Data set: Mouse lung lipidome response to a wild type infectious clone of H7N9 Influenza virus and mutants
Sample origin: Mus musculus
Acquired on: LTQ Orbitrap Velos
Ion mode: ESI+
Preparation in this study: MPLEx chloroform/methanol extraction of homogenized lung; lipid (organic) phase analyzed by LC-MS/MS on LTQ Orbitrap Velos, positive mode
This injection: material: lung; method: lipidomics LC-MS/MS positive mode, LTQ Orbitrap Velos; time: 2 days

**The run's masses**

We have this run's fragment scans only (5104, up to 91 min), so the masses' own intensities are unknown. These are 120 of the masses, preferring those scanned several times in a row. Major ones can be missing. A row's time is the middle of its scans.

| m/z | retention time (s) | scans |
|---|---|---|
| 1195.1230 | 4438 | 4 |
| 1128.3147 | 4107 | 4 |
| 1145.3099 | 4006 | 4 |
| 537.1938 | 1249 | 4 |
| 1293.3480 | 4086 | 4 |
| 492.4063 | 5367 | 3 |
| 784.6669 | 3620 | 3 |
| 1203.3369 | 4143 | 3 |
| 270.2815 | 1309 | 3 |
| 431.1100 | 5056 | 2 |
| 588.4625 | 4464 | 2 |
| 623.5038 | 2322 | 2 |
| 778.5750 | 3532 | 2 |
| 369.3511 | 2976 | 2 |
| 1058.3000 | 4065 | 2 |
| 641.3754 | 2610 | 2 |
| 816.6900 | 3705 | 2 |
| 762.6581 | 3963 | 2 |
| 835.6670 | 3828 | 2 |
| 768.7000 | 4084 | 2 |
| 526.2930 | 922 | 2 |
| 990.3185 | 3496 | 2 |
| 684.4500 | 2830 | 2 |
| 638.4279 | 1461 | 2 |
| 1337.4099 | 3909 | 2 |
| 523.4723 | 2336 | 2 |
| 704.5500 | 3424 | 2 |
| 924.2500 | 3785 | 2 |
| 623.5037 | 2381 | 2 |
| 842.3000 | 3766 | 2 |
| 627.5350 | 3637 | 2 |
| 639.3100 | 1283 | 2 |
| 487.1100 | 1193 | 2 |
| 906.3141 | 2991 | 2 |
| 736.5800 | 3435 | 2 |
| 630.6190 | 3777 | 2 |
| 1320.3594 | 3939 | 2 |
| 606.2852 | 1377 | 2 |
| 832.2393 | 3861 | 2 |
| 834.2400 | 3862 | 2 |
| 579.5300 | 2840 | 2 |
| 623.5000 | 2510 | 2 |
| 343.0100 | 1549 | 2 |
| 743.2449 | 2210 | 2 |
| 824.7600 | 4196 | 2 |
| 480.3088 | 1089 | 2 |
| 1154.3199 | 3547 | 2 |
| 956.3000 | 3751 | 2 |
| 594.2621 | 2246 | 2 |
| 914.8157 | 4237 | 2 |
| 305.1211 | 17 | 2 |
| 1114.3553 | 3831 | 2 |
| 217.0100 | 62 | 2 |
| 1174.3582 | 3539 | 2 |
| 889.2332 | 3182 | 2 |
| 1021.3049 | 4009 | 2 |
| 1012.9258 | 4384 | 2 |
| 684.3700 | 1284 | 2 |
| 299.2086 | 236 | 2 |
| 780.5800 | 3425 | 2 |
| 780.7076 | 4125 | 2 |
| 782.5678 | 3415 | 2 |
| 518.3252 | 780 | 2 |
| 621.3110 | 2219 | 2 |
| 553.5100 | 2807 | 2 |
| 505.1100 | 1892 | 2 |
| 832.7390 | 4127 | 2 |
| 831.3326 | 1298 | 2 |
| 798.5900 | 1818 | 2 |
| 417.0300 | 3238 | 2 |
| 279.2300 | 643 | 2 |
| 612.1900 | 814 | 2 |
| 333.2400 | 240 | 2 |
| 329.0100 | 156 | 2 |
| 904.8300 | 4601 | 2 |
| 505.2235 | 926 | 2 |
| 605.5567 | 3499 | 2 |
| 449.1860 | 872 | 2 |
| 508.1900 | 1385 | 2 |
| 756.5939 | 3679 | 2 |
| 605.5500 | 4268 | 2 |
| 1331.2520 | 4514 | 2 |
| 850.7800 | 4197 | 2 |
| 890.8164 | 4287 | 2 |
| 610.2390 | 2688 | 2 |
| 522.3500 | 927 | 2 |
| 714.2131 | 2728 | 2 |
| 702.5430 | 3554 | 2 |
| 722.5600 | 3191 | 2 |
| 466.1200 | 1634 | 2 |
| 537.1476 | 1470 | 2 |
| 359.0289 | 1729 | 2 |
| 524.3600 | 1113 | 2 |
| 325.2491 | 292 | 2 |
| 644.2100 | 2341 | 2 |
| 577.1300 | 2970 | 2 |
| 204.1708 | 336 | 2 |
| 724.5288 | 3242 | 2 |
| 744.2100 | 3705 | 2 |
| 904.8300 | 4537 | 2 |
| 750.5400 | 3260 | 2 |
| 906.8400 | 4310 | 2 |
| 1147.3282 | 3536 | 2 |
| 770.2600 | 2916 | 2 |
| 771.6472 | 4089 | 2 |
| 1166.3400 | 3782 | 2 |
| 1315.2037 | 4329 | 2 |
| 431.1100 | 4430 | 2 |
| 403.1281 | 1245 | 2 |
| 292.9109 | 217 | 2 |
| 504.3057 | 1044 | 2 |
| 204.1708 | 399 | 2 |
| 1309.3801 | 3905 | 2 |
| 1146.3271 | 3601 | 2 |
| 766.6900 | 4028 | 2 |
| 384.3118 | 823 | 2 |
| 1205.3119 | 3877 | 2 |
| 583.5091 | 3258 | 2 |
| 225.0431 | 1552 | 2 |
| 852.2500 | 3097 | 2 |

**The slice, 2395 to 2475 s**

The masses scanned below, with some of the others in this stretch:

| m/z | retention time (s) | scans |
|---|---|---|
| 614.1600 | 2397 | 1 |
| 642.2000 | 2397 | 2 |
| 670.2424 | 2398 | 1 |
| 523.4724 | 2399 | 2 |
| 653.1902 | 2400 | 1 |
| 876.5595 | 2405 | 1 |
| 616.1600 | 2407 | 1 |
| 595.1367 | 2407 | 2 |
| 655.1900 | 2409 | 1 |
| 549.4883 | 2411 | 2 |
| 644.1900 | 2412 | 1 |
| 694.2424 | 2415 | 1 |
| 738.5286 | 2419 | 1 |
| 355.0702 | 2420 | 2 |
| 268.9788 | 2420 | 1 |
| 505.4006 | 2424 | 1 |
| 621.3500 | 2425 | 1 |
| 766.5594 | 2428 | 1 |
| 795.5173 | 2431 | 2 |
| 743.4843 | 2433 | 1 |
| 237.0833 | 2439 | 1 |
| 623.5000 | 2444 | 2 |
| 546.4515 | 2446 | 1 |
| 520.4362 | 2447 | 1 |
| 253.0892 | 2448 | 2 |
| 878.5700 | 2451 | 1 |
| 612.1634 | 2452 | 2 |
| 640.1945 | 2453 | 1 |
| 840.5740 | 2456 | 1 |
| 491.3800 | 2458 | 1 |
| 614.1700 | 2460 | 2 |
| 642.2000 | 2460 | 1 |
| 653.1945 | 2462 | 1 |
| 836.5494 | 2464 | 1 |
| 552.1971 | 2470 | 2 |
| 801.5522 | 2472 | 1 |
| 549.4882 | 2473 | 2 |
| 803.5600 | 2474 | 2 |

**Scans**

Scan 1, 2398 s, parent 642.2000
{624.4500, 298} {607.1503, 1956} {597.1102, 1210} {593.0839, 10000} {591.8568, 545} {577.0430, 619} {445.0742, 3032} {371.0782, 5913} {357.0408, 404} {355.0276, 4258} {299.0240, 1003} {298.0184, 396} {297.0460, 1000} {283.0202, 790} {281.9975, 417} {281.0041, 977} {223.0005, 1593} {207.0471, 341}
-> Reads as siloxane background ion. A better scan would help confirm this. Estimated probability 0.93.

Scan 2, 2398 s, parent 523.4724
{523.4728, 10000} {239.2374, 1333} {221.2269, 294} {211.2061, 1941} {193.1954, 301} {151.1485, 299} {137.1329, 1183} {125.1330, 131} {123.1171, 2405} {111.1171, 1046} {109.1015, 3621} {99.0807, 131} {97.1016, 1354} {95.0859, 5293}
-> The ion is C33H63O4+. Estimated probability 0.96. Likely class: Glycerolipids.
Assigned peaks: m/z 95.0859 C7H11+; m/z 97.1016 C7H13+; m/z 109.1015 C8H13+; m/z 111.1171 C8H15+; m/z 123.1171 C9H15+; m/z 137.1329 C10H17+; m/z 151.1485 C11H19+; m/z 193.1954 C14H25+; m/z 211.2061 C14H27O+; m/z 221.2269 C16H29+; m/z 239.2374 C16H31O+; m/z 523.4728 C33H63O4+ (precursor)

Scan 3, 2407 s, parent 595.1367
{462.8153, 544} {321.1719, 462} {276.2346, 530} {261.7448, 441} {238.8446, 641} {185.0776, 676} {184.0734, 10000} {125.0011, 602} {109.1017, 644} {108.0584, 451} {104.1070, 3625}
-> Low-mass fragments fit 109.1017 C8H13+, 104.1070 C5H14NO+. Formula: undetermined. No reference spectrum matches.

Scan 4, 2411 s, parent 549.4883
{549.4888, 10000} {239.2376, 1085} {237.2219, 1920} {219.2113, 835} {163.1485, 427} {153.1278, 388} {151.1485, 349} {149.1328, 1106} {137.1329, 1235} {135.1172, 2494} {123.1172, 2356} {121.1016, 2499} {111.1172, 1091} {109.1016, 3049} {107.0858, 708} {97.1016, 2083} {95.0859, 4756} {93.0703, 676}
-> C35H65O4+; most likely C35H66O5 as [M+H-H2O]+. No structure assigned. Estimated probability 0.92. Likely class: Glycerolipids.
Assigned peaks: m/z 93.0703 C7H9+; m/z 95.0859 C7H11+; m/z 97.1016 C7H13+; m/z 107.0858 C8H11+; m/z 109.1016 C8H13+; m/z 111.1172 C8H15+; m/z 121.1016 C9H13+; m/z 123.1172 C9H15+; m/z 135.1172 C10H15+; m/z 137.1329 C10H17+; m/z 149.1328 C11H17+; m/z 151.1485 C11H19+; m/z 153.1278 C10H17O+; m/z 163.1485 C12H19+; m/z 219.2113 C16H27+; m/z 237.2219 C16H29O+; m/z 239.2376 C16H31O+; m/z 549.4888 C35H65O4+ (precursor)

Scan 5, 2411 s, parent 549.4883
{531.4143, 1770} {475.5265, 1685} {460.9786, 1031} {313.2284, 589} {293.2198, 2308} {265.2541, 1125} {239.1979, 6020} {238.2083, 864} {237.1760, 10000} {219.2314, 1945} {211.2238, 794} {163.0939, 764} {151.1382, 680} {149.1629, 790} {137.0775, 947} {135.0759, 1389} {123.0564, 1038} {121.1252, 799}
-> The ion is C35H65O4+. A better scan would help confirm this.

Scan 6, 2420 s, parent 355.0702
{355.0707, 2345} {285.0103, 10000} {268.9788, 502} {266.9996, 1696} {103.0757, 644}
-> Reads as siloxane background ion. Estimated probability 0.95.

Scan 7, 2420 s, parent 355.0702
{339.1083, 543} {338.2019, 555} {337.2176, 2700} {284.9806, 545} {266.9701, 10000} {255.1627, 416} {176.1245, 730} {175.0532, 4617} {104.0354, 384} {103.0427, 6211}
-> Reads as siloxane background ion. A better scan would help confirm this. Estimated probability 0.93.

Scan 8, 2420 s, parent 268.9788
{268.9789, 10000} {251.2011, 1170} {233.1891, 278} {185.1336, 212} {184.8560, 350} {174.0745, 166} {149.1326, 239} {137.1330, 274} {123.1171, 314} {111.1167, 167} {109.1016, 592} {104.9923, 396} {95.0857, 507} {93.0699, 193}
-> Formula: undetermined. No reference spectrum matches.

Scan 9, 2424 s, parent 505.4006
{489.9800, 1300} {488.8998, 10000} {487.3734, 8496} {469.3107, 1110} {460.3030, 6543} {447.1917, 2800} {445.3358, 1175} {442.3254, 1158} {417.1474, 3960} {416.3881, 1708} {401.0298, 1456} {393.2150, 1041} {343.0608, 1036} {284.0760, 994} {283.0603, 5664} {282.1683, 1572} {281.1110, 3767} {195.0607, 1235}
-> Best ion formula, uncertain: C30H53N2O4+. A better scan would help confirm this. Some main peaks are unassigned, so the spectrum may be mixed.

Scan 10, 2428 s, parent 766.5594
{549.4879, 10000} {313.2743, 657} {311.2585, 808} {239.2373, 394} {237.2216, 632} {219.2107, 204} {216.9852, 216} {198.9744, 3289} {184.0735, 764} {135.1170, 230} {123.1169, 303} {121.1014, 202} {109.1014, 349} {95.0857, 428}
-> Best ion formula, uncertain: C40H81NO10P+. Estimated probability 0.54.
Assigned peaks: m/z 95.0857 C7H11+; m/z 184.0735 C5H15NO4P+; m/z 237.2216 C16H29O+; m/z 311.2585 C19H35O3+; m/z 313.2743 C19H37O3+; m/z 549.4879 C35H65O4+

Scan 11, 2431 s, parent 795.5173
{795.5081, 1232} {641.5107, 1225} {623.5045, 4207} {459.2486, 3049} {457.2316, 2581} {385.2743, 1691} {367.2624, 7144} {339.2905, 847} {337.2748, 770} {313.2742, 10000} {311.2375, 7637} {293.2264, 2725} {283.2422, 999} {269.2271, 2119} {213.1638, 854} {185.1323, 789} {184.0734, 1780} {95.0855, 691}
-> C44H76O10P+; most likely C44H77O11P as [M+H-H2O]+. No structure assigned. Estimated probability 0.96. Likely class: Glycerophospholipids.
Assigned peaks: m/z 95.0855 C7H11+; m/z 185.1323 C14H17+; m/z 213.1638 C16H21+; m/z 269.2271 C20H29+; m/z 283.2422 C21H31+; m/z 293.2264 C22H29+; m/z 311.2375 C22H31O+; m/z 313.2742 C19H37O3+; m/z 337.2748 C21H37O3+; m/z 339.2905 C21H39O3+; m/z 385.2743 C25H37O3+

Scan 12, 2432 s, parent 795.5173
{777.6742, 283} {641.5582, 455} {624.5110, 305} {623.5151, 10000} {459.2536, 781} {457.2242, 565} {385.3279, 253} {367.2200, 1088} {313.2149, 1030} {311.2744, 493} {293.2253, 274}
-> C44H76O10P+; most likely C44H77O11P as [M+H-H2O]+. No structure assigned. Estimated probability 0.89. Likely class: Glycerophospholipids. A better scan would help confirm this.
Assigned peaks: m/z 311.2744 C23H35+; m/z 313.2149 C14H34O5P+; m/z 459.2536 C23H40O7P+; m/z 623.5151 C38H72O4P+

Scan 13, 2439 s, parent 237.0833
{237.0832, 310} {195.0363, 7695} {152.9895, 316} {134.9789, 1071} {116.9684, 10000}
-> Reads as inorganic or metal-containing ion. Estimated probability 0.93.

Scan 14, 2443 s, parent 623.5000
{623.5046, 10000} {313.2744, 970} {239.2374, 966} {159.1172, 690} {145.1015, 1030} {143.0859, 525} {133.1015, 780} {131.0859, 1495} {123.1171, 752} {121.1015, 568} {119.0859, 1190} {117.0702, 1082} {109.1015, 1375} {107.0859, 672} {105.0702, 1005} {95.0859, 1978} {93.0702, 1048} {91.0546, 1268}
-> C41H67O4+; most likely C41H68O5 as [M+H-H2O]+. No structure assigned. A better scan would help confirm this. Estimated probability 0.74.
Assigned peaks: m/z 91.0546 C7H7+; m/z 93.0702 C7H9+; m/z 95.0859 C7H11+; m/z 105.0702 C8H9+; m/z 107.0859 C8H11+; m/z 109.1015 C8H13+; m/z 117.0702 C9H9+; m/z 119.0859 C9H11+; m/z 121.1015 C9H13+; m/z 123.1171 C9H15+; m/z 131.0859 C10H11+; m/z 133.1015 C10H13+; m/z 143.0859 C11H11+; m/z 145.1015 C11H13+; m/z 159.1172 C12H15+; m/z 239.2374 C16H31O+; m/z 313.2744 C19H37O3+; m/z 623.5046 C41H67O4+ (precursor)

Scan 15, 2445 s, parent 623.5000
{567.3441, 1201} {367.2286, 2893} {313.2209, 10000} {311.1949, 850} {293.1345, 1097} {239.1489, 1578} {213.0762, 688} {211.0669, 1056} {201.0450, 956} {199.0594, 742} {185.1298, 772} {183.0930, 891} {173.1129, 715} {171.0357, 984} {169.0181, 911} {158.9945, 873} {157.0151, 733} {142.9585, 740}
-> Best ion formula, uncertain: C41H67O4+. A better scan would help confirm this. Some main peaks are unassigned, so the spectrum may be mixed.

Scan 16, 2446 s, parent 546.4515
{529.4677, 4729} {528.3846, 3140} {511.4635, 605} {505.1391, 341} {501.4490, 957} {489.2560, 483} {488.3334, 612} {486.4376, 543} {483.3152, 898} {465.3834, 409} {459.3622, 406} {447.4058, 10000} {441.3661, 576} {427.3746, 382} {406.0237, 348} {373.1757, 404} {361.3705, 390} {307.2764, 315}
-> Best ion formula, uncertain: C34H60NO4+.

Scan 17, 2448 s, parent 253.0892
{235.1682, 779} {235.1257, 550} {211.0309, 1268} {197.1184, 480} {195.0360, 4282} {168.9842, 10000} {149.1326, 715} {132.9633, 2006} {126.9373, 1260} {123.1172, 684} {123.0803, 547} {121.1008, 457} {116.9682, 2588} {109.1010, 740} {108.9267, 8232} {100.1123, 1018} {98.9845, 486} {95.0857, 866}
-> Low-mass fragments fit 149.1326 C11H17+, 123.1172 C9H15+, 109.1010 C8H13+, 95.0857 C7H11+. Formula: undetermined. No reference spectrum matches.

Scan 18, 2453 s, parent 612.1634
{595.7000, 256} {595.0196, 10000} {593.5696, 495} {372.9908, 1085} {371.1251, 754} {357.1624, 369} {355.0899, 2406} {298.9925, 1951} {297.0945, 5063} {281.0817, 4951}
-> Reads as siloxane background ion. A better scan would help confirm this. Estimated probability 0.93.

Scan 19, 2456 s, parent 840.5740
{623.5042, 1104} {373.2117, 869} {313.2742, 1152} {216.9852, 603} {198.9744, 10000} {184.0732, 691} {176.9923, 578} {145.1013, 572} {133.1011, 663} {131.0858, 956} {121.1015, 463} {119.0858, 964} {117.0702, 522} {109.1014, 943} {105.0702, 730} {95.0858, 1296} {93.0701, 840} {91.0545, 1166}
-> Best ion formula, uncertain: C46H83NO10P+. Estimated probability 0.66.
Assigned peaks: m/z 91.0545 C7H7+; m/z 93.0701 C7H9+; m/z 95.0858 C7H11+; m/z 105.0702 C8H9+; m/z 109.1014 C8H13+; m/z 117.0702 C9H9+; m/z 119.0858 C9H11+; m/z 121.1015 C9H13+; m/z 131.0858 C10H11+; m/z 133.1011 C10H13+; m/z 145.1013 C11H13+; m/z 184.0732 C5H15NO4P+; m/z 313.2742 C19H37O3+

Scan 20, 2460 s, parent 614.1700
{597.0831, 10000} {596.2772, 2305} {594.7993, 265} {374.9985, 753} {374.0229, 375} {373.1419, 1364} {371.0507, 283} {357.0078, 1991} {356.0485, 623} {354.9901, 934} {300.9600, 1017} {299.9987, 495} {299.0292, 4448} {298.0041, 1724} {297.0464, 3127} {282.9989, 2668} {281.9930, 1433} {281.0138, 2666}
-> Reads as siloxane background ion. A better scan would help confirm this. Estimated probability 0.93.

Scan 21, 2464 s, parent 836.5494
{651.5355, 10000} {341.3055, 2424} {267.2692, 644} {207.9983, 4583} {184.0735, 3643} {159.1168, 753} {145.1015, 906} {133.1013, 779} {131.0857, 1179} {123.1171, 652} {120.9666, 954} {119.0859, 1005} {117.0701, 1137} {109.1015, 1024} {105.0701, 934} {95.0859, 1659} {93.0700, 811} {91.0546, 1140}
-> Low-mass fragments fit 159.1168 C12H15+, 145.1015 C11H13+, 133.1013 C10H13+, 131.0857 C10H11+, 123.1171 C9H15+, 119.0859 C9H11+, 117.0701 C9H9+, 109.1015 C8H13+, 105.0701 C8H9+, 95.0859 C7H11+, 93.0700 C7H9+, 91.0546 C7H7+. Formula: undetermined. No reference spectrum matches.

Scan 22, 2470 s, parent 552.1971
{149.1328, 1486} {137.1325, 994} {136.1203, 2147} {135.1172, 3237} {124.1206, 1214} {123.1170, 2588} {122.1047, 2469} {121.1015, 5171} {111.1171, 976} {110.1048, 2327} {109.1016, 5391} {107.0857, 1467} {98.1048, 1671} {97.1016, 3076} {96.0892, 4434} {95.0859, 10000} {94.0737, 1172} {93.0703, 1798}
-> Low-mass fragments fit 149.1328 C11H17+, 137.1325 C10H17+, 135.1172 C10H15+, 123.1170 C9H15+, 121.1015 C9H13+, 111.1171 C8H15+, 109.1016 C8H13+, 107.0857 C8H11+, 97.1016 C7H13+, 95.0859 C7H11+, 93.0703 C7H9+. Formula: undetermined. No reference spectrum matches.

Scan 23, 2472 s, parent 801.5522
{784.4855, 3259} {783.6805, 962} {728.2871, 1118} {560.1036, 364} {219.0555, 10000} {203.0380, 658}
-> C48H73N4O6+; most likely C48H69N3O6 as [M+NH4]+. No structure assigned. This ion alone may not settle the call. Estimated probability 0.72.

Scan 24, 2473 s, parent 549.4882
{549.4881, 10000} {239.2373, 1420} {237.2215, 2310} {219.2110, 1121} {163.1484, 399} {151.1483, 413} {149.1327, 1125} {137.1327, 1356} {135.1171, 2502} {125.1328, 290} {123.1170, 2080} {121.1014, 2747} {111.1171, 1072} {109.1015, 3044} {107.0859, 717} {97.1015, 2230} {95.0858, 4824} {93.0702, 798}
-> C35H65O4+; most likely C35H66O5 as [M+H-H2O]+. No structure assigned. Estimated probability 0.92. Likely class: Glycerolipids.
Assigned peaks: m/z 93.0702 C7H9+; m/z 95.0858 C7H11+; m/z 97.1015 C7H13+; m/z 107.0859 C8H11+; m/z 109.1015 C8H13+; m/z 111.1171 C8H15+; m/z 121.1014 C9H13+; m/z 123.1170 C9H15+; m/z 125.1328 C9H17+; m/z 135.1171 C10H15+; m/z 137.1327 C10H17+; m/z 149.1327 C11H17+; m/z 151.1483 C11H19+; m/z 163.1484 C12H19+; m/z 219.2110 C16H27+; m/z 237.2215 C16H29O+; m/z 239.2373 C16H31O+; m/z 549.4881 C35H65O4+ (precursor)

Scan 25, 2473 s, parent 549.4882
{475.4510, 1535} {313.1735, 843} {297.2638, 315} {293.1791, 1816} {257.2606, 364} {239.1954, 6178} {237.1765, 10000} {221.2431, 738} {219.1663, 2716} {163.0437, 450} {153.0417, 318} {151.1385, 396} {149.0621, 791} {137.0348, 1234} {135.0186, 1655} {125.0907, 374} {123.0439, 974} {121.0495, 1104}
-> The ion is C35H65O4+. A better scan would help confirm this.

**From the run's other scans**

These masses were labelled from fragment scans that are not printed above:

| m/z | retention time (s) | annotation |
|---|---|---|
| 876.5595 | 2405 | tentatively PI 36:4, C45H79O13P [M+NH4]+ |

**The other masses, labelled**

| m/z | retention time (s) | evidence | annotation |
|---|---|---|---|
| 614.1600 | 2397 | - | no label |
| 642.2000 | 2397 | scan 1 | probably a siloxane background ion |
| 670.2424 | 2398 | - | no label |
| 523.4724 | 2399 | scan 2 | C33H63O4+ |
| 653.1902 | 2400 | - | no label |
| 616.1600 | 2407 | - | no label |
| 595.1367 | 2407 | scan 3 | no label |
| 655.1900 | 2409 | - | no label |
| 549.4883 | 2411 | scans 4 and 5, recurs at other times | probably C35H66O5 [M+H-H2O]+ (perhaps background, or a peak's tail) |
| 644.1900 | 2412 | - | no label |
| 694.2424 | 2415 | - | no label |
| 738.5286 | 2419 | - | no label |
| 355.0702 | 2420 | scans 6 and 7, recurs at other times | probably a siloxane background ion (perhaps background, or a peak's tail) |
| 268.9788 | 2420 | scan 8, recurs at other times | no label (perhaps background, or a peak's tail) |
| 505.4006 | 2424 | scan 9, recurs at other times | tentatively C30H53N2O4+ (the spectrum may be mixed) (perhaps background, or a peak's tail) |
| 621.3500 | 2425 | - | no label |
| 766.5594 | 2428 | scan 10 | tentatively C40H81NO10P+ |
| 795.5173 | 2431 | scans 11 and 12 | probably C44H77O11P [M+H-H2O]+ |
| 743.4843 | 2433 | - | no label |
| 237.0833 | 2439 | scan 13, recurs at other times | probably an inorganic or metal-containing ion (perhaps background, or a peak's tail) |
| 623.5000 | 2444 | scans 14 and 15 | probably C41H68O5 [M+H-H2O]+ |
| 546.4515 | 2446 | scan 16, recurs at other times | tentatively C34H60NO4+ (perhaps background, or a peak's tail) |
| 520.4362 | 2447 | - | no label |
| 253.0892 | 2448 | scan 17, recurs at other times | no label (perhaps background, or a peak's tail) |
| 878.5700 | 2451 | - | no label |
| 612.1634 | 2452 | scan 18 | probably a siloxane background ion |
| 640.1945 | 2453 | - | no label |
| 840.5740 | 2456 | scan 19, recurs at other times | tentatively C46H83NO10P+ (perhaps background, or a peak's tail) |
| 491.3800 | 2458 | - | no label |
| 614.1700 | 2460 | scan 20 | probably a siloxane background ion |
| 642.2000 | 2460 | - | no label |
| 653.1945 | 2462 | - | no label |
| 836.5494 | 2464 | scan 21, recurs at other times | no label (perhaps background, or a peak's tail) |
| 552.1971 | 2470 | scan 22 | no label |
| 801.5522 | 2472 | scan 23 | probably C48H69N3O6 [M+NH4]+ |
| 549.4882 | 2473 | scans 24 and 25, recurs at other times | probably C35H66O5 [M+H-H2O]+ (perhaps background, or a peak's tail) |
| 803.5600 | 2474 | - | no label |